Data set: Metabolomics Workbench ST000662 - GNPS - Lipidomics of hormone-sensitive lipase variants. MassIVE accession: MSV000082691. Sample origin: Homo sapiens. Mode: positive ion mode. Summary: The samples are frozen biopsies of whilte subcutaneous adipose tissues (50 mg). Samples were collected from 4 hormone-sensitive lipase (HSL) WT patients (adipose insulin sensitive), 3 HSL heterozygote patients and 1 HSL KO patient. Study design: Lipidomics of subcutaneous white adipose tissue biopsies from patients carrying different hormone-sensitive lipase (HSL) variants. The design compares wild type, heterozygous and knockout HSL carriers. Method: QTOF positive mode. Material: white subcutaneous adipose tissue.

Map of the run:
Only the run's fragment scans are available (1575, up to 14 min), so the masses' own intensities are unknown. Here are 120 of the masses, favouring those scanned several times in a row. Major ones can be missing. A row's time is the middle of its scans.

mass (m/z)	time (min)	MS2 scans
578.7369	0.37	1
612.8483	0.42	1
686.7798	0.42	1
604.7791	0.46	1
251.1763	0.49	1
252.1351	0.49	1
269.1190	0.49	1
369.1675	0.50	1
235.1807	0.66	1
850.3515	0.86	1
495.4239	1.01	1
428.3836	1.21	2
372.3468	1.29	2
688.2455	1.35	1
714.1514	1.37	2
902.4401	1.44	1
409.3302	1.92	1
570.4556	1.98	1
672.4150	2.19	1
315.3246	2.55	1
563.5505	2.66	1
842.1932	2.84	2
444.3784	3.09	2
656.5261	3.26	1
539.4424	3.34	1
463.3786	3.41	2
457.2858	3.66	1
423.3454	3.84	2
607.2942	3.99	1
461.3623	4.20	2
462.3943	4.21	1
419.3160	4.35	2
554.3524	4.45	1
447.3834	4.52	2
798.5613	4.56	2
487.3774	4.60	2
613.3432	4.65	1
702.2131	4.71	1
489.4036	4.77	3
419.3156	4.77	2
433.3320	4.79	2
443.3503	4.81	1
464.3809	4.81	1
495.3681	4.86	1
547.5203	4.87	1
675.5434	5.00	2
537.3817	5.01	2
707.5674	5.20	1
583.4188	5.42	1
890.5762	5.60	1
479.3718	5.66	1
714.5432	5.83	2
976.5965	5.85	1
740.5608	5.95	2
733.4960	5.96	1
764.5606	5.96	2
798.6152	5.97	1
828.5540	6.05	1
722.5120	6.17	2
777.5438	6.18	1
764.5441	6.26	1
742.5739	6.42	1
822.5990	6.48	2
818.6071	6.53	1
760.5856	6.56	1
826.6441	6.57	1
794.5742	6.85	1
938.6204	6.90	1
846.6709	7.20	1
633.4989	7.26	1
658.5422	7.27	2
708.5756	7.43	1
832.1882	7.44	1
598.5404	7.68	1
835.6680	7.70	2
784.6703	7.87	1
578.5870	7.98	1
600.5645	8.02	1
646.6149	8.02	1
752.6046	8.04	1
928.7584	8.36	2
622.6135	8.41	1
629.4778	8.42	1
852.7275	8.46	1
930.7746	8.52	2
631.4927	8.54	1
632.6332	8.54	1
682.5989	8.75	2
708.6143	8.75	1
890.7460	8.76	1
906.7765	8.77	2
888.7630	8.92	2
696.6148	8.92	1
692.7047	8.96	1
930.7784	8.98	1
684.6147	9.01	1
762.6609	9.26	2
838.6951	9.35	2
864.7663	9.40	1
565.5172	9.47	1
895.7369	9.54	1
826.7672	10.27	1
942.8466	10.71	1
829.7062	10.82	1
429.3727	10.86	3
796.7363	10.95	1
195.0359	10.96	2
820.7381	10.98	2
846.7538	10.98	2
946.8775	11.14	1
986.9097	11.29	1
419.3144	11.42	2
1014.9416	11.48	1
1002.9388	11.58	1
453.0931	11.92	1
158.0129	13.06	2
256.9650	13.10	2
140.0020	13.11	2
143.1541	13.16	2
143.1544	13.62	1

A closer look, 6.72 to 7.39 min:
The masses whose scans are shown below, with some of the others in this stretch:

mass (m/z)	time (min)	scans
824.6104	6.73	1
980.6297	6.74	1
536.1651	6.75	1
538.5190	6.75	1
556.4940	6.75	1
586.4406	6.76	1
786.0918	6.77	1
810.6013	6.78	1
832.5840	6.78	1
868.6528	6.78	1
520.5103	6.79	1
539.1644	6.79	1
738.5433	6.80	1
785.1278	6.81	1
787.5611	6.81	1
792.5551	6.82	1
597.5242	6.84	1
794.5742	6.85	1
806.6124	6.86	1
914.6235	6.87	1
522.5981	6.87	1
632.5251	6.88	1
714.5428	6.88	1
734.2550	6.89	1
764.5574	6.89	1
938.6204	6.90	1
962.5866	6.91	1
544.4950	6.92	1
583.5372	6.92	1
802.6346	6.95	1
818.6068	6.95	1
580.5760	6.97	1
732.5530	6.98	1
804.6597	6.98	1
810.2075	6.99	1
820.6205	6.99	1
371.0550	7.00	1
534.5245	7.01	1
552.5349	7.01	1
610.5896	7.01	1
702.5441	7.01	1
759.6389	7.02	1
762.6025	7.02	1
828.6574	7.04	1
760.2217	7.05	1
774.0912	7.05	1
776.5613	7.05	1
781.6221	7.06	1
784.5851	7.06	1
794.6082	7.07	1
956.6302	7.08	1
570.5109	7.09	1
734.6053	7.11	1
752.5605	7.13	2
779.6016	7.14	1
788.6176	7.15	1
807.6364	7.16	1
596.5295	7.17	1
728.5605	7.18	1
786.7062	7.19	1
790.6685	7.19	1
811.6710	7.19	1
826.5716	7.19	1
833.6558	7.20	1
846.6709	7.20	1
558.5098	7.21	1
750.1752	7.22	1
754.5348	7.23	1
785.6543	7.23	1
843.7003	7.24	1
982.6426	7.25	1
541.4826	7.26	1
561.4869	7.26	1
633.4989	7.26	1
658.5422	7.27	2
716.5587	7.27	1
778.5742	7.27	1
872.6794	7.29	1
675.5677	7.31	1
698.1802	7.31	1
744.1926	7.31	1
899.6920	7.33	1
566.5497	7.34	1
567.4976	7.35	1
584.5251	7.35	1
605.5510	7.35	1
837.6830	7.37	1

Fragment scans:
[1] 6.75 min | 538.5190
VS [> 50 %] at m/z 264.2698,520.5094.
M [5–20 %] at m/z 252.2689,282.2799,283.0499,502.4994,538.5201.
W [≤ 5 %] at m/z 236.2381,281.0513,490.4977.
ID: Cer 18:1;O2/16:0, C34H67NO3, [M+H]+; ceramide by its class-specific fragments.
Fragment ions:
252.2689 C17H34N+
264.2698 C18H34N+
282.2799 C18H36NO+
490.4977 C33H64NO+ (loss of CH4O2)
502.4994 C34H64NO+ (loss of 2 H2O)
520.5094 C34H66NO2+ (loss of H2O)
538.5201 C34H68NO3+ precursor

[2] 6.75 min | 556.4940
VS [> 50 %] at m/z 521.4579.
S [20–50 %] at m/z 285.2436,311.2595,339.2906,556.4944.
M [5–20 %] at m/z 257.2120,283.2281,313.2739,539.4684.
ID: diacylglycerol; DG 30:1; C33H62O5; [M+NH4]+.
Fragment ions:
257.2120 C15H29O3+
283.2281 C17H31O3+
285.2436 C17H33O3+
311.2595 C19H35O3+
313.2739 C19H37O3+
339.2906 C21H39O3+
521.4579 C33H61O4+ (loss of H2O + NH3)
539.4684 C33H63O5+ (loss of NH3)
556.4944 C33H66NO5+ precursor

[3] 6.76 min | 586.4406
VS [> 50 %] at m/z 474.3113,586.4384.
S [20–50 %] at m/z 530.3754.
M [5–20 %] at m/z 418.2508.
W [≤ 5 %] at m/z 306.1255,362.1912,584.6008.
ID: Likely formula C36H60NO3P ([M+H]+, ion C36H61NO3P+). Likely class: Benzene and substituted derivatives. A better scan would help confirm this.
Fragment ions:
306.1255 C16H21NO3P+
418.2508 C24H37NO3P+ (loss of C12H24)
474.3113 C28H45NO3P+ (loss of C8H16)
530.3754 C32H53NO3P+ (loss of C4H8)
586.4384 C36H61NO3P+ precursor
Structure candidates for C36H60NO3P [M+H]+, most likely first:
0.09 CCCCN(CCCC)P(=O)(Oc1ccc(C(C)(C)C)cc1C(C)(C)C)Oc1ccc(C(C)(C)C)cc1C(C)(C)C (in silico)
0.03 CC(C)(C)c1cc(C(C)(C)C)c(OP(N)(=O)Oc2c(C(C)(C)C)cc(C(C)(C)C)cc2C(C)(C)C)c(C(C)(C)C)c1 (in silico)
0.88 something else

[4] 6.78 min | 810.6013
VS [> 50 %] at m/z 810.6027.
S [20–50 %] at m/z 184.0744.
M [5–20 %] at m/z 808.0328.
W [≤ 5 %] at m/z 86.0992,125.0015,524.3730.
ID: PC 38:4, C46H84NO8P, [M+H]+; phosphatidylcholine by its class-specific fragments.
Fragment ions:
184.0744 C5H15NO4P+
524.3730 C26H55NO7P+
810.6027 C46H85NO8P+ precursor

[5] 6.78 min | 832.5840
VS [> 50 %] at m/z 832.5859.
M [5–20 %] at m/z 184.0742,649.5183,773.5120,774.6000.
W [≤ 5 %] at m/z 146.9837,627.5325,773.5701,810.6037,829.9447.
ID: Elutes with scan 4, and together they fit one molecule, C46H84NO8P, as [M+H]+ there and [M+Na]+ here. The ion is then C46H84NNaO8P+.
Fragment ions:
146.9837 C4H4O4P+
773.5120 C43H75NaO8P+ (loss of C3H9N)
832.5859 C46H84NNaO8P+ precursor

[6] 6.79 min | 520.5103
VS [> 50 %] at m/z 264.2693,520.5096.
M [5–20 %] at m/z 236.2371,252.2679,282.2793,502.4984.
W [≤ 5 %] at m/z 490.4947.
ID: Comes out with scan 1, and together they fit one molecule, C34H67NO3, as [M+H]+ there and [M+H-H2O]+ here. That would make the ion C34H66NO2+.
Fragment ions:
236.2371 C16H30N+
252.2679 C17H34N+
264.2693 C18H34N+
282.2793 C18H36NO+
502.4984 C34H64NO+ (loss of H2O)
520.5096 C34H66NO2+ precursor

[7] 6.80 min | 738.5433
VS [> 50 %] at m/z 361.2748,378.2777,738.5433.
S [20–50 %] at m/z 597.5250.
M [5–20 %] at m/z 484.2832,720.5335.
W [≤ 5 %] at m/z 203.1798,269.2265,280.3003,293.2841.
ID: Likely formula C42H76NO7P ([M+H]+, ion C42H77NO7P+). Likely class: Glycerophospholipids.
Fragment ions:
203.1798 C15H23+
280.3003 C19H38N+
293.2841 C20H37O+
361.2748 C23H37O3+
484.2832 C25H43NO6P+
597.5250 C40H69O3+ (loss of C2H8NO4P)
720.5335 C42H75NO6P+ (loss of H2O)
738.5433 C42H77NO7P+ precursor

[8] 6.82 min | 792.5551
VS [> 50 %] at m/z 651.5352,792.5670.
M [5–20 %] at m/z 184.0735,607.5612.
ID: Ion formula C45H79NO8P+; adduct and structure open. Likely class: Glycerophospholipids.
Fragment ions:
184.0735 C5H15NO4P+
651.5352 C43H71O4+ (loss of C2H8NO4P)

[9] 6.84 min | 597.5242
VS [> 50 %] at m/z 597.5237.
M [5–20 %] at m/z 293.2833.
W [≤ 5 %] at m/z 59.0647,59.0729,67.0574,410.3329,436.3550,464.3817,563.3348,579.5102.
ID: Best ion formula, uncertain: C40H69O3+.
Fragment ions:
293.2833 C20H37O+
597.5237 C40H69O3+ precursor

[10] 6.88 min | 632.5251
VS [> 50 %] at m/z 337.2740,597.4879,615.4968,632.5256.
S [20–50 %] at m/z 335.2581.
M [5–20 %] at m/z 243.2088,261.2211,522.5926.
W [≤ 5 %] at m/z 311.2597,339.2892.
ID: diacylglycerol; DG 18:2_18:3; C39H66O5; [M+NH4]+. Chain lengths come from the fragments; sn-positions and double-bond positions are open.
Fragment ions:
261.2211 C18H29O+
335.2581 C21H35O3+
337.2740 C21H37O3+
339.2892 C21H39O3+
597.4879 C39H65O4+ (loss of H2O + NH3)
615.4968 C39H67O5+ (loss of NH3)
632.5256 C39H70NO5+ precursor

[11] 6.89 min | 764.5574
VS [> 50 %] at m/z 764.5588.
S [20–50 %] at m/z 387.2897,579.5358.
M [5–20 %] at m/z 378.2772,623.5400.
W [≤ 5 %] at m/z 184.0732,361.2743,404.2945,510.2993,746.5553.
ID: Ion formula C44H79NO7P+; adduct and structure open. Likely class: Glycerophospholipids.
Fragment ions:
184.0732 C5H15NO4P+
361.2743 C23H37O3+
387.2897 C25H39O3+
510.2993 C27H45NO6P+
579.5358 C37H71O4+ (loss of C7H8NO3P)
623.5400 C42H71O3+ (loss of C2H8NO4P)
764.5588 C44H79NO7P+ precursor

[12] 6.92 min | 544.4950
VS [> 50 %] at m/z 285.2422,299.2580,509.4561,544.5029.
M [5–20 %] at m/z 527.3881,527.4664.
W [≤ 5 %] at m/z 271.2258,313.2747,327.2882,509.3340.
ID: Lipid: DG 14:0_15:0 (C32H62O5, [M+NH4]+).
Fragment ions:
271.2258 C16H31O3+
285.2422 C17H33O3+
299.2580 C18H35O3+
313.2747 C19H37O3+
327.2882 C20H39O3+
509.4561 C32H61O4+ (loss of H2O + NH3)
527.4664 C32H63O5+ (loss of NH3)

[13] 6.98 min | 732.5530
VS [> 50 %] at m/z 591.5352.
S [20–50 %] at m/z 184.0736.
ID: Ion formula C40H79NO8P+; adduct and structure open. Likely class: Glycerophospholipids.
Fragment ions:
184.0736 C5H15NO4P+
591.5352 C38H71O4+ (loss of C2H8NO4P)

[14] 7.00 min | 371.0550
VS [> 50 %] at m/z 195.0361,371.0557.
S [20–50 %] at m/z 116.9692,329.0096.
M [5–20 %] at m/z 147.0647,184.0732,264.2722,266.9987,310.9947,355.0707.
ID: Reads as metal adduct ion.

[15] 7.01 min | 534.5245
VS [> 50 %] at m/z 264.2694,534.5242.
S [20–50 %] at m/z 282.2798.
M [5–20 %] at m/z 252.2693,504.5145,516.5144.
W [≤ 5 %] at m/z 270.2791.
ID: Ion formula C35H68NO2+; adduct and structure open. Likely class: Sphingolipids.
Fragment ions:
252.2693 C17H34N+
264.2694 C18H34N+
282.2798 C18H36NO+
504.5145 C34H66NO+ (loss of CH2O)
516.5144 C35H66NO+ (loss of H2O)
534.5242 C35H68NO2+ precursor

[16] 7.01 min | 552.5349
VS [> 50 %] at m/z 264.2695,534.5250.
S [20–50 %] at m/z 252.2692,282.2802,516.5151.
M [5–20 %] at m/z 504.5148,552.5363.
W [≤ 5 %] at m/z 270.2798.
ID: Fragments are those of a ceramide. Mass fits Cer 18:1;O2/17:0, C35H69NO3, as [M+H]+.
Fragment ions:
252.2692 C17H34N+
264.2695 C18H34N+
270.2798 C17H36NO+
282.2802 C18H36NO+
504.5148 C34H66NO+ (loss of CH4O2)
516.5151 C35H66NO+ (loss of 2 H2O)
534.5250 C35H68NO2+ (loss of H2O)
552.5363 C35H70NO3+ precursor

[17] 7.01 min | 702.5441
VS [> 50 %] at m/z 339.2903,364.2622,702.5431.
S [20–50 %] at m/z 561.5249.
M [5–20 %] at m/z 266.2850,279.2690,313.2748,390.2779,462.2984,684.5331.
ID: Likely formula C39H76NO7P ([M+H]+, ion C39H77NO7P+). Likely class: Glycerophospholipids.
Fragment ions:
266.2850 C18H36N+
279.2690 C19H35O+
313.2748 C19H37O3+
339.2903 C21H39O3+
390.2779 C20H41NO4P+
462.2984 C23H45NO6P+
561.5249 C37H69O3+ (loss of C2H8NO4P)
684.5331 C39H75NO6P+ (loss of H2O)
702.5431 C39H77NO7P+ precursor

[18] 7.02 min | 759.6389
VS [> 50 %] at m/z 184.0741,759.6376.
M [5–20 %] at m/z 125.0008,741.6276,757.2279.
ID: Fragments are those of a sphingomyelin. Mass fits SM 38:1;O2, C43H87N2O6P, as [M+H]+. Sum composition; the individual chains are not resolved.
Fragment ions:
125.0008 C2H6O4P+
184.0741 C5H15NO4P+
741.6276 C43H86N2O5P+ (loss of H2O)
759.6376 C43H88N2O6P+ precursor

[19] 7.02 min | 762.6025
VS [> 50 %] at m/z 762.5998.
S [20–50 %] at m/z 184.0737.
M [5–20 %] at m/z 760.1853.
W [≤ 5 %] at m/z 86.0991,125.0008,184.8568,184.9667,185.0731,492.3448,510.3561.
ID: phosphatidylcholine; PC 34:0; C42H84NO8P; [M+H]+.
Fragment ions:
125.0008 C2H6O4P+
184.0737 C5H15NO4P+
492.3448 C25H51NO6P+
510.3561 C25H53NO7P+
762.5998 C42H85NO8P+ precursor

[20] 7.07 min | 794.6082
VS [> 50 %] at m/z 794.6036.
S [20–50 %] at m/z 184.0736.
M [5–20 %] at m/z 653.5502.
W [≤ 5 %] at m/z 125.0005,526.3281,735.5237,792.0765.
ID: ether phosphatidylcholine; PC O-38:5; C46H84NO7P; [M+H]+.
Fragment ions:
184.0736 C5H15NO4P+
526.3281 C28H49NO6P+
794.6036 C46H85NO7P+ precursor

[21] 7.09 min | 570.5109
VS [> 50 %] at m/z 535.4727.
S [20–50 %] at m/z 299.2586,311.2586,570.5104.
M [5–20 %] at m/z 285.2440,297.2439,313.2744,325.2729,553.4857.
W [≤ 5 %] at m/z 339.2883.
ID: Lipid: DG 15:0_16:1 (C34H64O5, [M+NH4]+).
Fragment ions:
285.2440 C17H33O3+
297.2439 C18H33O3+
299.2586 C18H35O3+
311.2586 C19H35O3+
313.2744 C19H37O3+
325.2729 C20H37O3+
339.2883 C21H39O3+
535.4727 C34H63O4+ (loss of H2O + NH3)
553.4857 C34H65O5+ (loss of NH3)
570.5104 C34H68NO5+ precursor

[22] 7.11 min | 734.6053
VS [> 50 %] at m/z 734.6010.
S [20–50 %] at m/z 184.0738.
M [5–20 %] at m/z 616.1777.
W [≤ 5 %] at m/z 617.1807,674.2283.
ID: Level 3: PC O-33:0 | C41H84NO7P | [M+H]+.
Fragment ions:
184.0738 C5H15NO4P+
734.6010 C41H85NO7P+ precursor

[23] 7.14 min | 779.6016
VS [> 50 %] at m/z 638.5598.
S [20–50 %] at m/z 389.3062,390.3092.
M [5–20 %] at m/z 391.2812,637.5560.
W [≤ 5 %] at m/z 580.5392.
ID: Best ion formula, uncertain: C43H85N2NaO6P+. The call may need more than this one scan.
Fragment ions:
638.5598 C37H78NNaO3P+ (loss of C6H7NO3)

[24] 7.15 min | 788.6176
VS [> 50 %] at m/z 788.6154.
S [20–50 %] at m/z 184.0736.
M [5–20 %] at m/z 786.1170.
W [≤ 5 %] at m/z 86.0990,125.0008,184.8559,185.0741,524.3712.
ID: Lipid: PC 36:1 (C44H86NO8P, [M+H]+).
Fragment ions:
125.0008 C2H6O4P+
184.0736 C5H15NO4P+
524.3712 C26H55NO7P+
788.6154 C44H87NO8P+ precursor

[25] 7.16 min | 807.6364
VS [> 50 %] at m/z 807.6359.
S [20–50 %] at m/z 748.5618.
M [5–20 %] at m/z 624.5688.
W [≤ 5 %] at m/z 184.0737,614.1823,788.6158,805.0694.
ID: [M+Na]+ of SM 40:2;O2, C45H89N2O6P.
Fragment ions:
748.5618 C42H80NNaO6P+ (loss of C3H9N)
807.6359 C45H89N2NaO6P+ precursor

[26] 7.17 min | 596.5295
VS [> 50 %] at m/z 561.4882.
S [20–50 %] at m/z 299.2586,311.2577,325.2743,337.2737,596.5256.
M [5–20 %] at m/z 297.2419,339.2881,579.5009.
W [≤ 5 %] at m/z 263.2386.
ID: Likely formula C36H66O5 ([M+NH4]+, ion C36H70NO5+). Likely class: Glycerolipids.
Fragment ions:
297.2419 C18H33O3+
299.2586 C18H35O3+
311.2577 C19H35O3+
325.2743 C20H37O3+
337.2737 C21H37O3+
339.2881 C21H39O3+
561.4882 C36H65O4+ (loss of H2O + NH3)
579.5009 C36H67O5+ (loss of NH3)
596.5256 C36H70NO5+ precursor

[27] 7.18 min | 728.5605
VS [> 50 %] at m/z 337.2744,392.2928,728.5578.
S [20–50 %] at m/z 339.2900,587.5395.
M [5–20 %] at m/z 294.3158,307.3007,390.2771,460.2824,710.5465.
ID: A weak lead: PE O-36:3, C41H78NO7P, [M+H]+.
Fragment ions:
294.3158 C20H40N+
307.3007 C21H39O+
337.2744 C21H37O3+
339.2900 C21H39O3+
460.2824 C23H43NO6P+
587.5395 C39H71O3+ (loss of C2H8NO4P)
710.5465 C41H77NO6P+ (loss of H2O)
728.5578 C41H79NO7P+ precursor

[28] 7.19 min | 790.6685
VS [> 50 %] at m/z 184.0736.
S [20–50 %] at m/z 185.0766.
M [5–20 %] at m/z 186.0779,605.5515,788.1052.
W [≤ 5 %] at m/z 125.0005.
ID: ether phosphatidylcholine; PC O-37:0; C45H92NO7P; [M+H]+. Sum composition; the individual chains are not resolved.
Fragment ions:
184.0736 C5H15NO4P+

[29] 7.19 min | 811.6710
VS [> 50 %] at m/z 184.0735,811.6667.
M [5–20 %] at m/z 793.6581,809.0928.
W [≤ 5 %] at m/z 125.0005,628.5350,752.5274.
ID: Level 3: SM 42:3;O2 | C47H91N2O6P | [M+H]+.
Fragment ions:
125.0005 C2H6O4P+
184.0735 C5H15NO4P+
793.6581 C47H90N2O5P+ (loss of H2O)
811.6667 C47H92N2O6P+ precursor

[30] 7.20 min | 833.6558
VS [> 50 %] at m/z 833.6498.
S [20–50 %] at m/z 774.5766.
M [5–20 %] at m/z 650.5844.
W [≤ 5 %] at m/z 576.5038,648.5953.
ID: Elutes with scan 29, and together they fit one molecule, C47H91N2O6P, as [M+H]+ there and [M+Na]+ here. [M+Na]+ of SM 42:3;O2, C47H91N2O6P.
Fragment ions:
774.5766 C44H82NNaO6P+ (loss of C3H9N)
833.6498 C47H91N2NaO6P+ precursor

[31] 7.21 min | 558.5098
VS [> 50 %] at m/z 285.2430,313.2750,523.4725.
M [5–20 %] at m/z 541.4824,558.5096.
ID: [M+NH4]+ of DG 14:0_16:0, C33H64O5 (rule-based lipid annotation).
Fragment ions:
285.2430 C17H33O3+
313.2750 C19H37O3+
523.4725 C33H63O4+ (loss of H2O + NH3)
541.4824 C33H65O5+ (loss of NH3)
558.5096 C33H68NO5+ precursor

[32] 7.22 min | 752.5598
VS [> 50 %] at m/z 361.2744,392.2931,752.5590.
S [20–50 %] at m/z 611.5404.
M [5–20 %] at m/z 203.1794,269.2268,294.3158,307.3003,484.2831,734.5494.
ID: [M+H]+ of PE O-38:5, C43H78NO7P.
Fragment ions:
203.1794 C15H23+
269.2268 C20H29+
294.3158 C20H40N+
307.3003 C21H39O+
361.2744 C23H37O3+
484.2831 C25H43NO6P+
611.5404 C41H71O3+ (loss of C2H8NO4P)
734.5494 C43H77NO6P+ (loss of H2O)
752.5590 C43H79NO7P+ precursor

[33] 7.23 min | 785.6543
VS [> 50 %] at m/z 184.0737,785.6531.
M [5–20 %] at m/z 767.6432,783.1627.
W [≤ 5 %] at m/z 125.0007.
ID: Appears at about the same time as scan 25, and the two masses fit one molecule, C45H89N2O6P, as [M+Na]+ there and [M+H]+ here. Fragments are those of a sphingomyelin. Mass fits SM 40:2;O2, C45H89N2O6P, as [M+H]+.
Fragment ions:
125.0007 C2H6O4P+
184.0737 C5H15NO4P+
767.6432 C45H88N2O5P+ (loss of H2O)
785.6531 C45H90N2O6P+ precursor

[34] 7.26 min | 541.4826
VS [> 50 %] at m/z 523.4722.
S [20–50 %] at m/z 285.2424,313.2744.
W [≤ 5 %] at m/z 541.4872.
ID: Appears at about the same time as scan 31, and together they fit one molecule, C33H64O5, as [M+NH4]+ there and [M+H]+ here. The ion is then C33H65O5+.
Fragment ions:
285.2424 C17H33O3+
313.2744 C19H37O3+
523.4722 C33H63O4+ (loss of H2O)
541.4872 C33H65O5+ precursor

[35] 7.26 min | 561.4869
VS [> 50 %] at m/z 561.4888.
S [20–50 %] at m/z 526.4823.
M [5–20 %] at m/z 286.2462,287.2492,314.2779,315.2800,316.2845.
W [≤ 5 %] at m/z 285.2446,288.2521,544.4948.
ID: Best ion formula, uncertain: C36H65O4+.

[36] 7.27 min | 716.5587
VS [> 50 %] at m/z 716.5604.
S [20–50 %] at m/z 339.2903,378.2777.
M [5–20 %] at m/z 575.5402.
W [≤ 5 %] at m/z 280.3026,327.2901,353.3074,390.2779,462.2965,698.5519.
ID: Likely formula C40H78NO7P ([M+H]+, ion C40H79NO7P+). Likely class: Glycerophospholipids.
Fragment ions:
327.2901 C20H39O3+
339.2903 C21H39O3+
353.3074 C22H41O3+
462.2965 C23H45NO6P+
575.5402 C38H71O3+ (loss of C2H8NO4P)
716.5604 C40H79NO7P+ precursor

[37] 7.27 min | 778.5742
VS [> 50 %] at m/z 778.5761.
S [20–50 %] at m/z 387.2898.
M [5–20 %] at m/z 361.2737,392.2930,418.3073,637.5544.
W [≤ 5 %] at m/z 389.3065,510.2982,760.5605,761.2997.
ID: A weak lead: PE O-40:6, C45H80NO7P, [M+H]+.
Fragment ions:
361.2737 C23H37O3+
387.2898 C25H39O3+
389.3065 C25H41O3+
418.3073 C22H45NO4P+
510.2982 C27H45NO6P+
760.5605 C45H79NO6P+ (loss of H2O)
778.5761 C45H81NO7P+ precursor

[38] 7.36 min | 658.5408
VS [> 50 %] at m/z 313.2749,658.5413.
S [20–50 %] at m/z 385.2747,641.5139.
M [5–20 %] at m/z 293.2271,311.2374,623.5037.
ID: Lipid: DG 16:0_22:6 (C41H68O5, [M+NH4]+).
Fragment ions:
293.2271 C22H29+
311.2374 C22H31O+
313.2749 C19H37O3+
385.2747 C25H37O3+
623.5037 C41H67O4+ (loss of H2O + NH3)
641.5139 C41H69O5+ (loss of NH3)
658.5413 C41H72NO5+ precursor

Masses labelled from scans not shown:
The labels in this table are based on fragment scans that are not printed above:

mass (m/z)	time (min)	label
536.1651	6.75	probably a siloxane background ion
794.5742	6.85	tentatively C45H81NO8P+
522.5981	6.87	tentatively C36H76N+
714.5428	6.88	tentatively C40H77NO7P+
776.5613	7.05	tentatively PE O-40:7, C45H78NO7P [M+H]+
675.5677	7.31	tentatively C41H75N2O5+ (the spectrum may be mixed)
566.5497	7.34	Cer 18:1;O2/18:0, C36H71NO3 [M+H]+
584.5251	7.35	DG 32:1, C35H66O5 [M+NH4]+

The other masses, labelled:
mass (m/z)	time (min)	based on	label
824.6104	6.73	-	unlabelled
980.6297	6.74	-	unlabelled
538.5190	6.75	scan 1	Cer 18:1;O2/16:0, C34H67NO3 [M+H]+
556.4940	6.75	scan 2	DG 30:1, C33H62O5 [M+NH4]+
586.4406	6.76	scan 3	probably C36H60NO3P [M+H]+
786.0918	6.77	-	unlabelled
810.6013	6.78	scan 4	PC 38:4, C46H84NO8P [M+H]+
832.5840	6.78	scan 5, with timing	probably [M+Na]+ of the molecule that gives 810.6013 (PC 38:4)
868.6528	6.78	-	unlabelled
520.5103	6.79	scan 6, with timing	probably [M+H-H2O]+ of the molecule that gives 538.5190 (Cer 18:1;O2/16:0)
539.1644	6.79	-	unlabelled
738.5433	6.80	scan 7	probably C42H76NO7P [M+H]+
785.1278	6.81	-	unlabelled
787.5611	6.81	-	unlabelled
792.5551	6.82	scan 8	C45H79NO8P+
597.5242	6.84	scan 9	tentatively C40H69O3+
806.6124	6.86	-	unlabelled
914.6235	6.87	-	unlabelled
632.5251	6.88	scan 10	DG 18:2_18:3, C39H66O5 [M+NH4]+
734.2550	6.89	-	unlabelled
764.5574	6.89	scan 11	C44H79NO7P+
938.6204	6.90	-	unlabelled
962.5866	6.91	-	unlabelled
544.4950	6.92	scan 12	DG 14:0_15:0, C32H62O5 [M+NH4]+
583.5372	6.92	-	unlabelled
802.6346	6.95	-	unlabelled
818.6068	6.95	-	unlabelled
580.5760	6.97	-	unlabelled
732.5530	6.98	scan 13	C40H79NO8P+
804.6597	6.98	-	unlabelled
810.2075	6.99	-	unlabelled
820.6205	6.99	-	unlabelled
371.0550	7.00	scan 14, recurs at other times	probably a metal adduct ion (perhaps background, or a peak's tail)
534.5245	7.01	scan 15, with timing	probably [M+H-H2O]+ of the molecule that gives 552.5349 (Cer 18:1;O2/17:0)
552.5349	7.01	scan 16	Cer 18:1;O2/17:0, C35H69NO3 [M+H]+
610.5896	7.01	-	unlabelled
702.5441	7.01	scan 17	probably C39H76NO7P [M+H]+
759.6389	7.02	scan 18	SM 38:1;O2, C43H87N2O6P [M+H]+
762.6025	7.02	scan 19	PC 34:0, C42H84NO8P [M+H]+
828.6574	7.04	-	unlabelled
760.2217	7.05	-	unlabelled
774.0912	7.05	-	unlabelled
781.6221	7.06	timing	probably [M+Na]+ of the molecule that gives 759.6389 (SM 38:1;O2)
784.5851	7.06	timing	probably [M+Na]+ of the molecule that gives 762.6025 (PC 34:0)
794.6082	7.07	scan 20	PC O-38:5, C46H84NO7P [M+H]+
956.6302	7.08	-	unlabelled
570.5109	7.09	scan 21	DG 15:0_16:1, C34H64O5 [M+NH4]+
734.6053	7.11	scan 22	PC O-33:0, C41H84NO7P [M+H]+
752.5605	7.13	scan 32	PE O-38:5, C43H78NO7P [M+H]+
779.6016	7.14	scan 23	tentatively C43H85N2NaO6P+
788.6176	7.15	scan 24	PC 36:1, C44H86NO8P [M+H]+
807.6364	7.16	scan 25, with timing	probably [M+Na]+ of the molecule that gives 785.6543 (SM 40:2;O2)
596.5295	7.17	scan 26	probably C36H66O5 [M+NH4]+
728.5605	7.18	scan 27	tentatively PE O-36:3, C41H78NO7P [M+H]+
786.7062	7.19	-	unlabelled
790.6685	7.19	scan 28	PC O-37:0, C45H92NO7P [M+H]+
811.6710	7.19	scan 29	SM 42:3;O2, C47H91N2O6P [M+H]+
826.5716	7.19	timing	probably [M+K]+ of the molecule that gives 788.6176 (PC 36:1)
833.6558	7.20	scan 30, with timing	probably [M+Na]+ of the molecule that gives 811.6710 (SM 42:3;O2)
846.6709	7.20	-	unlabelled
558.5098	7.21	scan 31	DG 14:0_16:0, C33H64O5 [M+NH4]+
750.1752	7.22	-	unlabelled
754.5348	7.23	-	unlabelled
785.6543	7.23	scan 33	SM 40:2;O2, C45H89N2O6P [M+H]+
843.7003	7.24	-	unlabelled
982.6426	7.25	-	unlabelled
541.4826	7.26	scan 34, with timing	probably [M+H]+ of the molecule that gives 558.5098 (DG 14:0_16:0)
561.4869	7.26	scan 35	tentatively C36H65O4+
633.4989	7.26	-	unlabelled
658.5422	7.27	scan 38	DG 16:0_22:6, C41H68O5 [M+NH4]+
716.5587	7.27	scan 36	probably C40H78NO7P [M+H]+
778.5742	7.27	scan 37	tentatively PE O-40:6, C45H80NO7P [M+H]+
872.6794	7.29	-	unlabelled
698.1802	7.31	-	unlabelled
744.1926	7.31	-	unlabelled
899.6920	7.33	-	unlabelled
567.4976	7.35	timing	probably [M+H]+ of the molecule that gives 584.5251 (DG 32:1)
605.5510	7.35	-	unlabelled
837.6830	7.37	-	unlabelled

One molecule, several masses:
- At 6.75 min, 2 masses probably come from one molecule, Cer 18:1;O2/16:0 (C34H67NO3): 538.5190 [M+H]+ and 520.5103 [M+H-H2O]+.
- At 6.78 min, 2 masses probably come from one molecule, PC 38:4 (C46H84NO8P): 810.6013 [M+H]+ and 832.5840 [M+Na]+.
- At 7.01 min, 2 masses probably come from one molecule, Cer 18:1;O2/17:0 (C35H69NO3): 552.5349 [M+H]+ and 534.5245 [M+H-H2O]+.
- At 7.02 min, 2 masses probably come from one molecule, SM 38:1;O2 (C43H87N2O6P): 759.6389 [M+H]+ and 781.6221 [M+Na]+.
- At 7.02 min, 2 masses probably come from one molecule, PC 34:0 (C42H84NO8P): 762.6025 [M+H]+ and 784.5851 [M+Na]+.
- At 7.15 min, 2 masses probably come from one molecule, PC 36:1 (C44H86NO8P): 788.6176 [M+H]+ and 826.5716 [M+K]+.
- At 7.19 min, 2 masses probably come from one molecule, SM 42:3;O2 (C47H91N2O6P): 811.6710 [M+H]+ and 833.6558 [M+Na]+.
- At 7.21 min, 2 masses probably come from one molecule, DG 14:0_16:0 (C33H64O5): 558.5098 [M+NH4]+ and 541.4826 [M+H]+.
- At 7.23 min, 2 masses probably come from one molecule, SM 40:2;O2 (C45H89N2O6P): 785.6543 [M+H]+ and 807.6364 [M+Na]+.
- At 7.35 min, 2 masses probably come from one molecule, DG 32:1 (C35H66O5): 584.5251 [M+NH4]+ and 567.4976 [M+H]+.